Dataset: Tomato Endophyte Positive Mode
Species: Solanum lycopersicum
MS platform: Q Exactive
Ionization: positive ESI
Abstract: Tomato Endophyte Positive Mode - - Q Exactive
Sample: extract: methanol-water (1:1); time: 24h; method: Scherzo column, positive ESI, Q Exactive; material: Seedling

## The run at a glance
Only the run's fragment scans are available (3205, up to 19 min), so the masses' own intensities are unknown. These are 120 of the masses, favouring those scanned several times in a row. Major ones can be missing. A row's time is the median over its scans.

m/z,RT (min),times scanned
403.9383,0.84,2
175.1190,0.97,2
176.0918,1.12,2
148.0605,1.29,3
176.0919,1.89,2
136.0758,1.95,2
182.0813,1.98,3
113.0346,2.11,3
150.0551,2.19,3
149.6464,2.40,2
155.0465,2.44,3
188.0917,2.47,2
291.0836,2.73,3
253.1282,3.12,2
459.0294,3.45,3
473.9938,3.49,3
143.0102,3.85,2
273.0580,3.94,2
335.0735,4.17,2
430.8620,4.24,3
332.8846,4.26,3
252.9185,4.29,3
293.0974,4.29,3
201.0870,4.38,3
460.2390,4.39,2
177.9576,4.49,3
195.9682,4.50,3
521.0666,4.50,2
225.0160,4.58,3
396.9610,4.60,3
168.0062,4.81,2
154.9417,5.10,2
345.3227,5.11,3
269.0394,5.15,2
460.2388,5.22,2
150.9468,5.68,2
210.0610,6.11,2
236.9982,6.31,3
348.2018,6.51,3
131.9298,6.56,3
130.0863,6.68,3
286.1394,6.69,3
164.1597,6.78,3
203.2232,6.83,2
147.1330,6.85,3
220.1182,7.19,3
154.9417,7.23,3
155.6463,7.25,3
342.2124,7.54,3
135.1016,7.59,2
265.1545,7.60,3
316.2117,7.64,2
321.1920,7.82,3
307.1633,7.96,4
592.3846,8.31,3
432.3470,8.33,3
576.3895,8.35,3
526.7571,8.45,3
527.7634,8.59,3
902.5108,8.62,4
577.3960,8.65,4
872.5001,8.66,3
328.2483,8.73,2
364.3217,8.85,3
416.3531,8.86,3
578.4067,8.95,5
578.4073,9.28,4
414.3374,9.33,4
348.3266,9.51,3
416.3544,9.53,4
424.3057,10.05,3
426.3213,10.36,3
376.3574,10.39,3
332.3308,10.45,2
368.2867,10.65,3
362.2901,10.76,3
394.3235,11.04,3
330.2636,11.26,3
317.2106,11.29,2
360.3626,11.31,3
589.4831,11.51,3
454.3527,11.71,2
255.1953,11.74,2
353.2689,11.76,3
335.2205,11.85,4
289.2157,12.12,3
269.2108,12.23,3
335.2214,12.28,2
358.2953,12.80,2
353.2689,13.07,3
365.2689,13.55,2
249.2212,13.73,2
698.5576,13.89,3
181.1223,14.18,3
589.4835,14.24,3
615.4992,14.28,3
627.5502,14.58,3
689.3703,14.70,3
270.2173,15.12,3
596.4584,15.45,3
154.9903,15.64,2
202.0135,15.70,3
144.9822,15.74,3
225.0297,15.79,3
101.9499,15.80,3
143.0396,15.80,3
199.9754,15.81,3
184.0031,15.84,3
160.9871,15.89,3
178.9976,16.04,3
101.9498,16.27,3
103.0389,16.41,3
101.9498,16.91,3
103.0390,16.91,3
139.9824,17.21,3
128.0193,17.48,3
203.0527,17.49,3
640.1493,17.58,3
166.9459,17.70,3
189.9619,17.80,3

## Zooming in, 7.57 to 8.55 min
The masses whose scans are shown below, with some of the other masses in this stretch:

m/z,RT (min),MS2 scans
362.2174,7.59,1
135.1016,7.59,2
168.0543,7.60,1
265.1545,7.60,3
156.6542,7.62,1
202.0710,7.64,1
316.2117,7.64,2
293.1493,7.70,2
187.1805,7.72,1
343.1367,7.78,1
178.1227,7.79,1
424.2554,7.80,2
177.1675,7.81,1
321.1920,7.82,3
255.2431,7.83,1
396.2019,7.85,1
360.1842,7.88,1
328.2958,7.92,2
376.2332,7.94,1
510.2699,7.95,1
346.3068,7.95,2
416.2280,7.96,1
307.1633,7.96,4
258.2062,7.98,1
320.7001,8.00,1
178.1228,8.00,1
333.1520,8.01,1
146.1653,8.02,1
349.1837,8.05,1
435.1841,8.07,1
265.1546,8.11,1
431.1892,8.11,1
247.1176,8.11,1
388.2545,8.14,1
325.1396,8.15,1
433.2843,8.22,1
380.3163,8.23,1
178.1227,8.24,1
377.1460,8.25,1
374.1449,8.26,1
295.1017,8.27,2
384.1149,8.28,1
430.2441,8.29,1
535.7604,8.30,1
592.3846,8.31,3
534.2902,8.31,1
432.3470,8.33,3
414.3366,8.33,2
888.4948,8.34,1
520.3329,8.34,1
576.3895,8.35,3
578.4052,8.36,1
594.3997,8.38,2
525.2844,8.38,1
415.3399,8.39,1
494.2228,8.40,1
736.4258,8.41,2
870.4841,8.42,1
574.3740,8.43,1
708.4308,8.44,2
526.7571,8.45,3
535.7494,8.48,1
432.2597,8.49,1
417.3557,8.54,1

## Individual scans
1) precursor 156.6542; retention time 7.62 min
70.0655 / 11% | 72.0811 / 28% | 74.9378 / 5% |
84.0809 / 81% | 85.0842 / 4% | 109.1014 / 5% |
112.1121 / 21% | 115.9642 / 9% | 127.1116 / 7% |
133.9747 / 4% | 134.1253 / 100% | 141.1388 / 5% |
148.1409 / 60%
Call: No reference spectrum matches. Formula: undetermined.

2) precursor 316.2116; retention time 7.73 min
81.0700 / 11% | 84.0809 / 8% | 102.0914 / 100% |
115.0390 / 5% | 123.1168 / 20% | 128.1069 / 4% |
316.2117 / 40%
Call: Ion C16H30NO5+, likely [M+H]+ of C16H29NO5; structure open. Likely class: Fatty Acyls.
Chance of each structure for C16H29NO5 [M+H]+:
- COC(=O)CCC(=O)OCCN1C(C)(C)CC(O)CC1(C)C, p=11%
- CC1(C)CC(OC(=O)CCCC(=O)O)CC(C)(C)N1CCO (in silico), p=3%
- COC(=O)CCC(=O)OC1CC(C)(C)N(CCO)C(C)(C)C1 (in silico), p=3%
- other, p=83%
Assigned peaks:
- 81.0700 = C6H9+
- 84.0809 = C5H10N+
- 102.0914 = C5H12NO+
- 115.0390 = C5H7O3+
- 123.1168 = C9H15+
- 128.1069 = C7H14NO+
- 316.2117 = C16H30NO5+ precursor

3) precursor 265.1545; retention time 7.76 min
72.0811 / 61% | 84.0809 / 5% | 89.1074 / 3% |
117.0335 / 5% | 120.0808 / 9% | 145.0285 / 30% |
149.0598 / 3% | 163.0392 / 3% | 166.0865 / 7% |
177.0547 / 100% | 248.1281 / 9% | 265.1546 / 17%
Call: C14H20N2O3, [M+H]+: Feruloylputrescine or an isomer (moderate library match). O=C(C=Cc1ccc(O)c(OC)c1)NCCCCN. Compound class: Phenylpropanoids and polyketides > Cinnamic acids and derivatives.
Assigned peaks:
- 72.0811 = C4H10N+
- 89.1074 = C4H13N2+
- 117.0335 = C8H5O+
- 145.0285 = C9H5O2+
- 177.0547 = C10H9O3+ loss of C4H12N2
- 248.1281 = C14H18NO3+ loss of NH3
- 265.1546 = C14H21N2O3+ precursor

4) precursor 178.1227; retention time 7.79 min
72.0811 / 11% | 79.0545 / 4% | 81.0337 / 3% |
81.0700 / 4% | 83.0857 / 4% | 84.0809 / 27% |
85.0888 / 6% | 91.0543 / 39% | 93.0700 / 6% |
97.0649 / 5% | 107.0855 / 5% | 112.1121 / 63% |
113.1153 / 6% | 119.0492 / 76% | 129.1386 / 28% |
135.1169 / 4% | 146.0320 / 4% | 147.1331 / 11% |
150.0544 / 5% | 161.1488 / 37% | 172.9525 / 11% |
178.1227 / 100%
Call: Ion C11H16NO+, likely [M+H]+ of C11H15NO; structure open.
Assigned peaks:
- 72.0811 = C4H10N+
- 79.0545 = C6H7+ loss of C5H9NO
- 81.0700 = C6H9+ loss of C5H7NO
- 83.0857 = C6H11+ loss of C5H5NO
- 84.0809 = C5H10N+ loss of C6H6O
- 91.0543 = C7H7+ loss of C4H9NO
- 93.0700 = C7H9+ loss of C4H7NO
- 97.0649 = C6H9O+ loss of C5H7N
- 107.0855 = C8H11+ loss of C3H5NO
- 112.1121 = C7H14N+ loss of C4H2O
- 119.0492 = C8H7O+ loss of C3H9N
- 135.1169 = C10H15+ loss of HNCO
- 178.1227 = C11H16NO+ precursor

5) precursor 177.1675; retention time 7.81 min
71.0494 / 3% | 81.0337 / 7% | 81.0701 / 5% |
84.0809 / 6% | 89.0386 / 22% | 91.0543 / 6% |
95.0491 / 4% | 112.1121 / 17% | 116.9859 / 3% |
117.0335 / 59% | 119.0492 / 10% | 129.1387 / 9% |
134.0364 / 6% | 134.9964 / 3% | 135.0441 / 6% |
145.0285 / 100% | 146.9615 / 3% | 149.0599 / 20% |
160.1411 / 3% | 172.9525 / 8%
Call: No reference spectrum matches. Formula: undetermined.

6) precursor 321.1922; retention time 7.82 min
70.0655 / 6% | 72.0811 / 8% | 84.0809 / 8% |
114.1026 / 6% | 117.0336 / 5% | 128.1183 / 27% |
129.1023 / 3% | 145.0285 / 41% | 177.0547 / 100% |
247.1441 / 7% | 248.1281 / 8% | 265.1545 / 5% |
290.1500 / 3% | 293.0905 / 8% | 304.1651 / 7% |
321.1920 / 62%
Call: Ion C16H25N4O3+, likely [M+H]+ of C16H24N4O3; structure open. Likely class: Cinnamic acids and derivatives.
Chance of each structure for C16H24N4O3 [M+H]+:
- CN=C(N)NCCCCNC(=O)C=Cc1ccc(O)c(OC)c1 (in silico), p=20%
- other, p=80%
Assigned peaks:
- 70.0655 = C4H8N+
- 72.0811 = C4H10N+
- 84.0809 = C5H10N+
- 114.1026 = C5H12N3+
- 117.0336 = C8H5O+
- 128.1183 = C6H14N3+
- 145.0285 = C9H5O2+
- 177.0547 = C10H9O3+
- 247.1441 = C14H19N2O2+ loss of C2H6N2O
- 248.1281 = C14H18NO3+ loss of C2H7N3
- 265.1545 = C14H21N2O3+ loss of C2H4N2
- 304.1651 = C16H22N3O3+ loss of NH3
- 321.1920 = C16H25N4O3+ precursor

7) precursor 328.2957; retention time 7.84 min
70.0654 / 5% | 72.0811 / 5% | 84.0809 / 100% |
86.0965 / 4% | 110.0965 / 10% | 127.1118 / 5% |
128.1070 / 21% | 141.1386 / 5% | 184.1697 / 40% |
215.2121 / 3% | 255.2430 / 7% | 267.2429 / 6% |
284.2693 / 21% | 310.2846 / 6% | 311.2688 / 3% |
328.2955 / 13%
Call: Composition C18H38N3O2+; not identified further.
Assigned peaks:
- 70.0654 = C4H8N+
- 72.0811 = C4H10N+
- 84.0809 = C5H10N+
- 110.0965 = C7H12N+
- 127.1118 = C8H15O+
- 128.1070 = C7H14NO+
- 141.1386 = C8H17N2+
- 184.1697 = C11H22NO+
- 255.2430 = C15H31N2O+ loss of C3H7NO
- 267.2429 = C16H31N2O+ loss of C2H7NO
- 284.2693 = C16H34N3O+ loss of C2H4O
- 310.2846 = C18H36N3O+ loss of H2O
- 328.2955 = C18H38N3O2+ precursor

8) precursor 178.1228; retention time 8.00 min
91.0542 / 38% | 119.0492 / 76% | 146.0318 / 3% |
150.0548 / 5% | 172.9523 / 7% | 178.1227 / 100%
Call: Composition C11H16NO+; not identified further.
Chance of each structure for C11H16NO [M]+:
- [(E)-2-(4-hydroxyphenyl)ethenyl]-trimethylazanium, C[N+](C)(C)C=Cc1ccc(O)cc1, p=12%
- trimethyl(phenacyl)azanium, C[N+](C)(C)CC(=O)c1ccccc1, p=10%
- trimethyl-(4-methylbenzoyl)azanium, Cc1ccc(C(=O)[N+](C)(C)C)cc1, p=6%
- (2-formylphenyl)methyl-trimethylazanium, C[N+](C)(C)Cc1ccccc1C=O, p=5%
- other, p=67%
Assigned peaks:
- 91.0542 = C7H7+ loss of C4H9NO
- 119.0492 = C8H7O+ loss of C3H9N
- 178.1227 = C11H16NO+ precursor

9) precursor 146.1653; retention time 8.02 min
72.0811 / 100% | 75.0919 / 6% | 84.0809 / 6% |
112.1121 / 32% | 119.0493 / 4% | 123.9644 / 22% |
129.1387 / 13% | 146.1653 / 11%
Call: Level 2: spermidine | C7H19N3 | [M+H]+ | NCCCCNCCCN.
Assigned peaks:
- 72.0811 = C4H10N+ (*CCCCN)
- 75.0919 = C3H11N2+ loss of C4H9N
- 129.1387 = C7H17N2+ loss of NH3
- 146.1653 = C7H20N3+ precursor

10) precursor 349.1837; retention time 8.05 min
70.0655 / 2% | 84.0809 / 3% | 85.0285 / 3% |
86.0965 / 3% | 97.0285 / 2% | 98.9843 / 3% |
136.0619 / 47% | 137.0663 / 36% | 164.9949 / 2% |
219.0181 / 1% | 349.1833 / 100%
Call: Ion formula probably C14H30NaO8+. Another ion of the same compound would help confirm this.

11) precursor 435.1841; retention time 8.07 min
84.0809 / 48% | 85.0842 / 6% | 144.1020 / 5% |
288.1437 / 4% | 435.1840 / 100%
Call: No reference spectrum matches. Formula: undetermined. Low-mass fragments fit 144.1020 C7H14NO2+, 84.0809 C5H10N+. Possible markers: 84.0809 (lysine or pipecolate immonium).

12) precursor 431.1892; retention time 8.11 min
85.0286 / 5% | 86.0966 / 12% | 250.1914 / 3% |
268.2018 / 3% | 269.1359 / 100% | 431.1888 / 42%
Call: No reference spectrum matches. Formula: undetermined. Precursor loses C6H10O5 to 269.1359. Low-mass fragments fit 86.0966 C5H12N+.

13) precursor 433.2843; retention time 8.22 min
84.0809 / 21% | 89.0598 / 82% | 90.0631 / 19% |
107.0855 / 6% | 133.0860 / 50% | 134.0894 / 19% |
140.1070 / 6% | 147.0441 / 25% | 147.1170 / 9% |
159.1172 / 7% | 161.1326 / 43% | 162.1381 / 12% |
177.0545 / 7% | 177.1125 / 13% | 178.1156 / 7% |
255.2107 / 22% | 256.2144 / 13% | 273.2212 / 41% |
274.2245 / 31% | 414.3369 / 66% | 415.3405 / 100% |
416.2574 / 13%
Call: Ion formula probably C18H42NO10+. The selected precursor is its M+1 isotope peak.

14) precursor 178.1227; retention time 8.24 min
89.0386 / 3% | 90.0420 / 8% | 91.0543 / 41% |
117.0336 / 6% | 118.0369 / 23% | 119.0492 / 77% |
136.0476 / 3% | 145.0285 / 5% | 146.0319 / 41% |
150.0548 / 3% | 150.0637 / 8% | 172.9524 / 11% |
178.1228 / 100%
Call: Composition C11H16NO+; not identified further.
Chance of each structure for C11H16NO [M]+:
- trimethyl-(4-methylbenzoyl)azanium, Cc1ccc(C(=O)[N+](C)(C)C)cc1, p=21%
- (2-formylphenyl)methyl-trimethylazanium, C[N+](C)(C)Cc1ccccc1C=O, p=17%
- [(E)-2-(4-hydroxyphenyl)ethenyl]-trimethylazanium, C[N+](C)(C)C=Cc1ccc(O)cc1, p=9%
- (4-formylphenyl)methyl-trimethylazanium, C[N+](C)(C)Cc1ccc(C=O)cc1, p=6%
- trimethyl(phenacyl)azanium, C[N+](C)(C)CC(=O)c1ccccc1, p=5%
- other, p=42%
Assigned peaks:
- 89.0386 = C7H5+ loss of C4H11NO
- 91.0543 = C7H7+ loss of C4H9NO
- 119.0492 = C8H7O+ loss of C3H9N
- 178.1228 = C11H16NO+ precursor

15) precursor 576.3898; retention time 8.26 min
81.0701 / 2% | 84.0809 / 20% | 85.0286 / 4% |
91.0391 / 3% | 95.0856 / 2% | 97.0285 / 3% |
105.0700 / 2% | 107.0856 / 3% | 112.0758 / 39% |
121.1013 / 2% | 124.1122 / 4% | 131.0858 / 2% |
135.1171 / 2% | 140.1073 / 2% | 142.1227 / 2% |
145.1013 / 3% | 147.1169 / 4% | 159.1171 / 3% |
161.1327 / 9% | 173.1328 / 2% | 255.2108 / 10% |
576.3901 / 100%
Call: Ion formula probably C33H54NO7+.
Assigned peaks:
- 81.0701 = C6H9+
- 84.0809 = C5H10N+
- 85.0286 = C4H5O2+
- 91.0391 = C3H7O3+
- 95.0856 = C7H11+
- 97.0285 = C5H5O2+
- 105.0700 = C8H9+
- 107.0856 = C8H11+
- 112.0758 = C6H10NO+
- 121.1013 = C9H13+
- 124.1122 = C8H14N+
- 131.0858 = C10H11+
- 135.1171 = C10H15+
- 140.1073 = C8H14NO+
- 142.1227 = C8H16NO+
- 145.1013 = C11H13+
- 147.1169 = C11H15+
- 159.1171 = C12H15+
- 161.1327 = C12H17+
- 173.1328 = C13H17+
- 255.2108 = C19H27+
- 576.3901 = C33H54NO7+ precursor

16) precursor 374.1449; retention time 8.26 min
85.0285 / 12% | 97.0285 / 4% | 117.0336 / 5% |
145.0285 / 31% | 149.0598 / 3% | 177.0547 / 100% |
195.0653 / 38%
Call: Tentatively COc1cc(C=CC(=O)O)ccc1OC1OC(CO)C(O)C(O)C1O or a related isomer (C16H20O9, [M+NH4]+). Likely class: Organooxygen compounds.
Assigned peaks:
- 85.0285 = C4H5O2+
- 117.0336 = C8H5O+
- 145.0285 = C9H5O2+
- 177.0547 = C10H9O3+
- 195.0653 = C10H11O4+

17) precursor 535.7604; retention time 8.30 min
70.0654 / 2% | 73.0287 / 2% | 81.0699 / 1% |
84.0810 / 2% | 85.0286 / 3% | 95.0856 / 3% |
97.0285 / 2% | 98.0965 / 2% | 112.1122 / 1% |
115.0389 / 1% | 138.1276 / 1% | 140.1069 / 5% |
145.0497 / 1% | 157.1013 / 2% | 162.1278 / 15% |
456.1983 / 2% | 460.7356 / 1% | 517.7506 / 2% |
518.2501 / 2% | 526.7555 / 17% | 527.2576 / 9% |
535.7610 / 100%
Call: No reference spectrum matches. Formula: undetermined. Low-mass fragments fit 162.1278 C11H16N+, 157.1013 C12H13+, 138.1276 C9H16N+, 115.0389 C5H7O3+, 112.1122 C7H14N+, 98.0965 C6H12N+, 97.0285 C5H5O2+, 95.0856 C7H11+, 85.0286 C4H5O2+, 84.0810 C5H10N+, 81.0699 C6H9+, 73.0287 C3H5O2+, 70.0654 C4H8N+.

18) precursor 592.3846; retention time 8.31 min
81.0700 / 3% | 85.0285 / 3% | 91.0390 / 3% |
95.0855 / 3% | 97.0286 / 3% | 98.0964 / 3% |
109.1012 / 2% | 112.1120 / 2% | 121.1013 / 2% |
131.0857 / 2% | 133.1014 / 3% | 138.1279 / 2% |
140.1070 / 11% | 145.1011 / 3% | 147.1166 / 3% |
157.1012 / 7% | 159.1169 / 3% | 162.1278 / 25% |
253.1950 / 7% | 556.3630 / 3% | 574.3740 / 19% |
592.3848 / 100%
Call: Composition C33H54NO8+; not identified further. Likely class: Steroids and steroid derivatives.
Assigned peaks:
- 81.0700 = C6H9+
- 85.0285 = C4H5O2+
- 91.0390 = C3H7O3+
- 95.0855 = C7H11+
- 97.0286 = C5H5O2+
- 98.0964 = C6H12N+
- 109.1012 = C8H13+
- 112.1120 = C7H14N+
- 121.1013 = C9H13+
- 131.0857 = C10H11+
- 133.1014 = C10H13+
- 138.1279 = C9H16N+
- 140.1070 = C8H14NO+
- 145.1011 = C11H13+
- 147.1166 = C11H15+
- 157.1012 = C12H13+
- 159.1169 = C12H15+
- 162.1278 = C11H16N+
- 253.1950 = C19H25+
- 556.3630 = C33H50NO6+ loss of 2 H2O
- 574.3740 = C33H52NO7+ loss of H2O
- 592.3848 = C33H54NO8+ precursor

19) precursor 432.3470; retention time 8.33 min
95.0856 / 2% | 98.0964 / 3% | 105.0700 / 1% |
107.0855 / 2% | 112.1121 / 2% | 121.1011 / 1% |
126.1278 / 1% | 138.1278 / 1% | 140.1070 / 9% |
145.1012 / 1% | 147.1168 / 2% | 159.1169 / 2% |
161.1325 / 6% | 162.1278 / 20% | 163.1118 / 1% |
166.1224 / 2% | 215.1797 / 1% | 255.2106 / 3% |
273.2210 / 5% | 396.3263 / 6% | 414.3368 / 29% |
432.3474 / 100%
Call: Composition C27H46NO3+; not identified further. Likely class: Steroids and steroid derivatives.
Assigned peaks:
- 95.0856 = C7H11+
- 98.0964 = C6H12N+
- 107.0855 = C8H11+
- 112.1121 = C7H14N+
- 121.1011 = C9H13+
- 126.1278 = C8H16N+
- 138.1278 = C9H16N+
- 140.1070 = C8H14NO+
- 145.1012 = C11H13+
- 147.1168 = C11H15+
- 159.1169 = C12H15+
- 161.1325 = C12H17+
- 162.1278 = C11H16N+
- 163.1118 = C11H15O+
- 166.1224 = C10H16NO+
- 255.2106 = C19H27+
- 273.2210 = C19H29O+
- 396.3263 = C27H42NO+ loss of 2 H2O
- 414.3368 = C27H44NO2+ loss of H2O
- 432.3474 = C27H46NO3+ precursor

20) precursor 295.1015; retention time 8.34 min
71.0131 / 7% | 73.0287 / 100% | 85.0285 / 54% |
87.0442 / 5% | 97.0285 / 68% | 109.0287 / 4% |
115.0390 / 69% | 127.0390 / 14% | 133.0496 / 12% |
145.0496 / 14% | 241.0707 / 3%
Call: Composition C11H19O9+; not identified further.
Assigned peaks:
- 71.0131 = C3H3O2+
- 73.0287 = C3H5O2+
- 85.0285 = C4H5O2+
- 87.0442 = C4H7O2+
- 97.0285 = C5H5O2+
- 115.0390 = C5H7O3+
- 127.0390 = C6H7O3+
- 133.0496 = C5H9O4+
- 145.0496 = C6H9O4+

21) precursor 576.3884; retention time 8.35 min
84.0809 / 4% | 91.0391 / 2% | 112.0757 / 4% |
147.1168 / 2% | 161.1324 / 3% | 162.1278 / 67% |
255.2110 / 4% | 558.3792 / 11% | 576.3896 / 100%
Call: Ion formula probably C33H54NO7+.
Assigned peaks:
- 84.0809 = C5H10N+
- 112.0757 = C6H10NO+
- 161.1324 = C12H17+
- 162.1278 = C11H16N+
- 255.2110 = C19H27+
- 558.3792 = C33H52NO6+ loss of H2O
- 576.3896 = C33H54NO7+ precursor

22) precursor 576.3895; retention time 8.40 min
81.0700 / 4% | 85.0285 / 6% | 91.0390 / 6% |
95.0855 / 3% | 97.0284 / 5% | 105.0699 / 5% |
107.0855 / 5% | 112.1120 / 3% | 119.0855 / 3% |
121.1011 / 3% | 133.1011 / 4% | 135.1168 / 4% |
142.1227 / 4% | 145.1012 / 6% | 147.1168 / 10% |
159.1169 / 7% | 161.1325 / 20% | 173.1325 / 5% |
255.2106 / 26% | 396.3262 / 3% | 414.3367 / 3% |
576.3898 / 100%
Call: Ion C33H54NO7+, likely [M+H]+ of C33H53NO7; structure open. Likely class: Steroids and steroid derivatives.
Assigned peaks:
- 81.0700 = C6H9+
- 85.0285 = C4H5O2+
- 91.0390 = C3H7O3+
- 95.0855 = C7H11+
- 97.0284 = C5H5O2+
- 105.0699 = C8H9+
- 107.0855 = C8H11+
- 112.1120 = C7H14N+
- 119.0855 = C9H11+
- 121.1011 = C9H13+
- 133.1011 = C10H13+
- 135.1168 = C10H15+
- 142.1227 = C8H16NO+
- 145.1012 = C11H13+
- 147.1168 = C11H15+
- 159.1169 = C12H15+
- 161.1325 = C12H17+
- 173.1325 = C13H17+
- 255.2106 = C19H27+
- 396.3262 = C27H42NO+
- 414.3367 = C27H44NO2+
- 576.3898 = C33H54NO7+ precursor

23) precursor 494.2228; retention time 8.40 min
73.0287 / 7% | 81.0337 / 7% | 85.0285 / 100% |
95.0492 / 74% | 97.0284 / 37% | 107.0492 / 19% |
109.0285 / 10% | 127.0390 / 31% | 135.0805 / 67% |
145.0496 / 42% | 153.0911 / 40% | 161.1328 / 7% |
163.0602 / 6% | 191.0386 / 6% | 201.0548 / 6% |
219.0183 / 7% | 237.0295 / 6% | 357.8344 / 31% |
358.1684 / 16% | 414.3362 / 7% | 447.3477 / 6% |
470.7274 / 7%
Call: Ion C21H36NO12+, likely [M+NH4]+ of C21H32O12; structure open.
Assigned peaks:
- 73.0287 = C3H5O2+
- 81.0337 = C5H5O+
- 85.0285 = C4H5O2+
- 95.0492 = C6H7O+
- 97.0284 = C5H5O2+
- 107.0492 = C7H7O+
- 109.0285 = C6H5O2+
- 127.0390 = C6H7O3+
- 135.0805 = C9H11O+
- 145.0496 = C6H9O4+
- 153.0911 = C9H13O2+
- 161.1328 = C12H17+
- 163.0602 = C6H11O5+
- 201.0548 = C12H9O3+

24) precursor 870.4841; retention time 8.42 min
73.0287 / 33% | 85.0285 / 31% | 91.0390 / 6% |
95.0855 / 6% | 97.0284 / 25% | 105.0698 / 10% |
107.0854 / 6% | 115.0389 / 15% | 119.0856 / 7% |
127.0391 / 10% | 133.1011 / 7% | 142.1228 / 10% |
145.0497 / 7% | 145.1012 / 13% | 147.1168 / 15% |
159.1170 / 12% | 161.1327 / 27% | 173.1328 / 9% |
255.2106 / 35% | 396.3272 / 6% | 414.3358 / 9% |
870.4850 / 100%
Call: Composition C44H72NO16+; not identified further. Likely class: Steroids and steroid derivatives.
Assigned peaks:
- 73.0287 = C3H5O2+
- 85.0285 = C4H5O2+
- 91.0390 = C3H7O3+
- 95.0855 = C7H11+
- 97.0284 = C5H5O2+
- 105.0698 = C8H9+
- 107.0854 = C8H11+
- 115.0389 = C5H7O3+
- 119.0856 = C9H11+
- 127.0391 = C6H7O3+
- 133.1011 = C10H13+
- 142.1228 = C8H16NO+
- 145.0497 = C6H9O4+
- 145.1012 = C11H13+
- 147.1168 = C11H15+
- 159.1170 = C12H15+
- 161.1327 = C12H17+
- 173.1328 = C13H17+
- 255.2106 = C19H27+
- 396.3272 = C27H42NO+
- 414.3358 = C27H44NO2+
- 870.4850 = C44H72NO16+ precursor

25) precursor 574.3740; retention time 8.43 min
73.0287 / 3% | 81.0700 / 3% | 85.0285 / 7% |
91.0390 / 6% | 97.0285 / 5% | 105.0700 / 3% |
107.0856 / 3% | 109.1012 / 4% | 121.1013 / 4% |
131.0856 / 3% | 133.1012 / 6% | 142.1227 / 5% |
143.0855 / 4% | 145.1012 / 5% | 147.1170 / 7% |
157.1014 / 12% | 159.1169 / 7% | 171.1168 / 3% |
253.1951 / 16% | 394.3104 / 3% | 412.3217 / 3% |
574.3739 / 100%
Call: Ion C33H52NO7+, likely [M+H]+ of C33H51NO7; structure open.
Assigned peaks:
- 73.0287 = C3H5O2+
- 81.0700 = C6H9+
- 85.0285 = C4H5O2+
- 91.0390 = C3H7O3+
- 97.0285 = C5H5O2+
- 105.0700 = C8H9+
- 107.0856 = C8H11+
- 109.1012 = C8H13+
- 121.1013 = C9H13+
- 131.0856 = C10H11+
- 133.1012 = C10H13+
- 142.1227 = C8H16NO+
- 143.0855 = C11H11+
- 145.1012 = C11H13+
- 147.1170 = C11H15+
- 157.1014 = C12H13+
- 159.1169 = C12H15+
- 171.1168 = C13H15+
- 253.1951 = C19H25+
- 394.3104 = C27H40NO+
- 412.3217 = C27H42NO2+
- 574.3739 = C33H52NO7+ precursor

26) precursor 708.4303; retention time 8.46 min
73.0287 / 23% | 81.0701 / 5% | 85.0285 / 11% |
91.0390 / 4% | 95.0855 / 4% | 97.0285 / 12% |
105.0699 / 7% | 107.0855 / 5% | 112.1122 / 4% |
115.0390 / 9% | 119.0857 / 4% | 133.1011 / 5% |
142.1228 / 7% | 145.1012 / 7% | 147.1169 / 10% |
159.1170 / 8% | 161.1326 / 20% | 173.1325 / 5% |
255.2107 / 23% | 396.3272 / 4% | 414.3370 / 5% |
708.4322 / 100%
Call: Ion C38H62NO11+, likely [M+H]+ of C38H61NO11; structure open.
Assigned peaks:
- 73.0287 = C3H5O2+
- 81.0701 = C6H9+
- 85.0285 = C4H5O2+
- 91.0390 = C3H7O3+
- 95.0855 = C7H11+
- 97.0285 = C5H5O2+
- 105.0699 = C8H9+
- 107.0855 = C8H11+
- 112.1122 = C7H14N+
- 115.0390 = C5H7O3+
- 119.0857 = C9H11+
- 133.1011 = C10H13+
- 142.1228 = C8H16NO+
- 145.1012 = C11H13+
- 147.1169 = C11H15+
- 159.1170 = C12H15+
- 161.1326 = C12H17+
- 173.1325 = C13H17+
- 255.2107 = C19H27+
- 396.3272 = C27H42NO+
- 414.3370 = C27H44NO2+
- 708.4322 = C38H62NO11+ precursor

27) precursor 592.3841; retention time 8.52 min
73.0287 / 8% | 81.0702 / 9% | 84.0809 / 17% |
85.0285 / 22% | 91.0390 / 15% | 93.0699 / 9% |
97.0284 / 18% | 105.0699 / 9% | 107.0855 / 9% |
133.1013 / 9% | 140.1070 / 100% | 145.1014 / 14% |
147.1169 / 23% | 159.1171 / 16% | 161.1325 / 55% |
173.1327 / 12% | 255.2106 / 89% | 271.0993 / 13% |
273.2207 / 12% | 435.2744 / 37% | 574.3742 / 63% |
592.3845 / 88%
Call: Ion C33H54NO8+, likely [M+H]+ of C33H53NO8; structure open. Likely class: Steroids and steroid derivatives.
Chance of each structure for C33H53NO8 [M+H]+:
- CC1CNC2(OC3CC4C5CCC6CC(OC7OC(CO)C(O)C(O)C7O)CCC6(C)C5CCC4(C)C3C2C)C(=O)C1 (in silico), p=15%
- other, p=85%
Assigned peaks:
- 73.0287 = C3H5O2+
- 81.0702 = C6H9+
- 84.0809 = C5H10N+
- 85.0285 = C4H5O2+
- 91.0390 = C3H7O3+
- 93.0699 = C7H9+
- 97.0284 = C5H5O2+
- 105.0699 = C8H9+
- 107.0855 = C8H11+
- 133.1013 = C10H13+
- 140.1070 = C8H14NO+
- 145.1014 = C11H13+
- 147.1169 = C11H15+
- 159.1171 = C12H15+
- 161.1325 = C12H17+
- 173.1327 = C13H17+
- 255.2106 = C19H27+
- 271.0993 = C19H13NO+•
- 273.2207 = C19H29O+
- 435.2744 = C25H39O6+
- 574.3742 = C33H52NO7+ loss of H2O
- 592.3845 = C33H54NO8+ precursor

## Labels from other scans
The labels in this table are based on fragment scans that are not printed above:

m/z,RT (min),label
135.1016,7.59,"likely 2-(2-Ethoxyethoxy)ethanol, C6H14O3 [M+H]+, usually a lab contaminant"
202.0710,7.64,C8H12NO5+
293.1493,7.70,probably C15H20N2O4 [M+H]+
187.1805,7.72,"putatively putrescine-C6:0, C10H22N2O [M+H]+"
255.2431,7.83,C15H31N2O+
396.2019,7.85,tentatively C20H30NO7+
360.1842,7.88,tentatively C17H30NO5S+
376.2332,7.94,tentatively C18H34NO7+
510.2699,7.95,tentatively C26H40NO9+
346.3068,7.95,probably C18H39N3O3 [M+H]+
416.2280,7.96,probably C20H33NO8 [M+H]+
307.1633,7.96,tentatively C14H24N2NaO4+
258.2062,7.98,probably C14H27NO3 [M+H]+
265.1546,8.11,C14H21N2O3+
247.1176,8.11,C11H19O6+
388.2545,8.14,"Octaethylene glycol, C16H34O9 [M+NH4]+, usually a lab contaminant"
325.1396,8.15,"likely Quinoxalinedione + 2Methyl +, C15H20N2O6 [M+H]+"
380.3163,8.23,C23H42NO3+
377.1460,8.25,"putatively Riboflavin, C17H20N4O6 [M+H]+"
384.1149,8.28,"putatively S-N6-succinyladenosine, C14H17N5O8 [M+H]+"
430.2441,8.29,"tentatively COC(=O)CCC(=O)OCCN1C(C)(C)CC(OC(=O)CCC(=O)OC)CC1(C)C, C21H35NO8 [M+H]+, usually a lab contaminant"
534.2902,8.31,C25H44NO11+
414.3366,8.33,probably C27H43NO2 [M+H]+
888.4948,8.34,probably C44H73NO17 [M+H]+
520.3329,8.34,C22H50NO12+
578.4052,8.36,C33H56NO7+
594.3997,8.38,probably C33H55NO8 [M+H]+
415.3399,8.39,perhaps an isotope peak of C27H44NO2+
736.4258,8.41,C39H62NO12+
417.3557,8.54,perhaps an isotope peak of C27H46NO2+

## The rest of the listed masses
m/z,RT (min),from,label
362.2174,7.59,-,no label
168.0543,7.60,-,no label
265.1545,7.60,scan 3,"tentatively Feruloylputrescine or an isomer, C14H20N2O3 [M+H]+"
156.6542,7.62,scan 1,no label
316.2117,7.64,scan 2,probably C16H29NO5 [M+H]+
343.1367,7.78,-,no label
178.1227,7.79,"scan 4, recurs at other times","probably C11H15NO [M+H]+ (perhaps background, or a peak's tail)"
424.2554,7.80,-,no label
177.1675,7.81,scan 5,no label
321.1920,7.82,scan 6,probably C16H24N4O3 [M+H]+
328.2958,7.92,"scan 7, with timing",probably [M+H-H2O]+ of the molecule that gives 346.3068 (C18H39N3O3)
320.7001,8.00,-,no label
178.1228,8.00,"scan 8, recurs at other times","C11H16NO+ (perhaps background, or a peak's tail)"
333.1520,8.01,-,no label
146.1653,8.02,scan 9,"putatively spermidine, C7H19N3 [M+H]+"
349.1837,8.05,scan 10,tentatively C14H30NaO8+
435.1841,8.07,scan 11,no label
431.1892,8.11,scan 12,no label
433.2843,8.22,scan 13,perhaps an isotope peak of C18H42NO10+
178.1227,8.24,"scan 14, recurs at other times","C11H16NO+ (perhaps background, or a peak's tail)"
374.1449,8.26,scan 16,"tentatively COc1cc(C=CC(=O)O)ccc1OC1OC(CO)C(O)C(O)C1O or an isomer, C16H20O9 [M+NH4]+"
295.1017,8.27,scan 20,C11H19O9+
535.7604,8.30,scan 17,no label
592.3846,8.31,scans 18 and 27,probably C33H53NO8 [M+H]+
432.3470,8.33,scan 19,C27H46NO3+
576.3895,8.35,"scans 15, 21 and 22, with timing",probably [M+H-H2O]+ of the molecule that gives 594.3997 (C33H55NO8)
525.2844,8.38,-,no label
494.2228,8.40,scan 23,probably C21H32O12 [M+NH4]+
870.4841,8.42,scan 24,C44H72NO16+
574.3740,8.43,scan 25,probably C33H51NO7 [M+H]+
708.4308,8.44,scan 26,probably C38H61NO11 [M+H]+
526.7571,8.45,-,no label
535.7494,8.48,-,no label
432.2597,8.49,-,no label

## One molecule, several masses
- At 7.95 min, 2 masses probably come from one molecule, C18H39N3O3: 346.3068 [M+H]+ and 328.2958 [M+H-H2O]+.
- At 8.38 min, 2 masses probably come from one molecule, C33H55NO8: 594.3997 [M+H]+ and 576.3895 [M+H-H2O]+.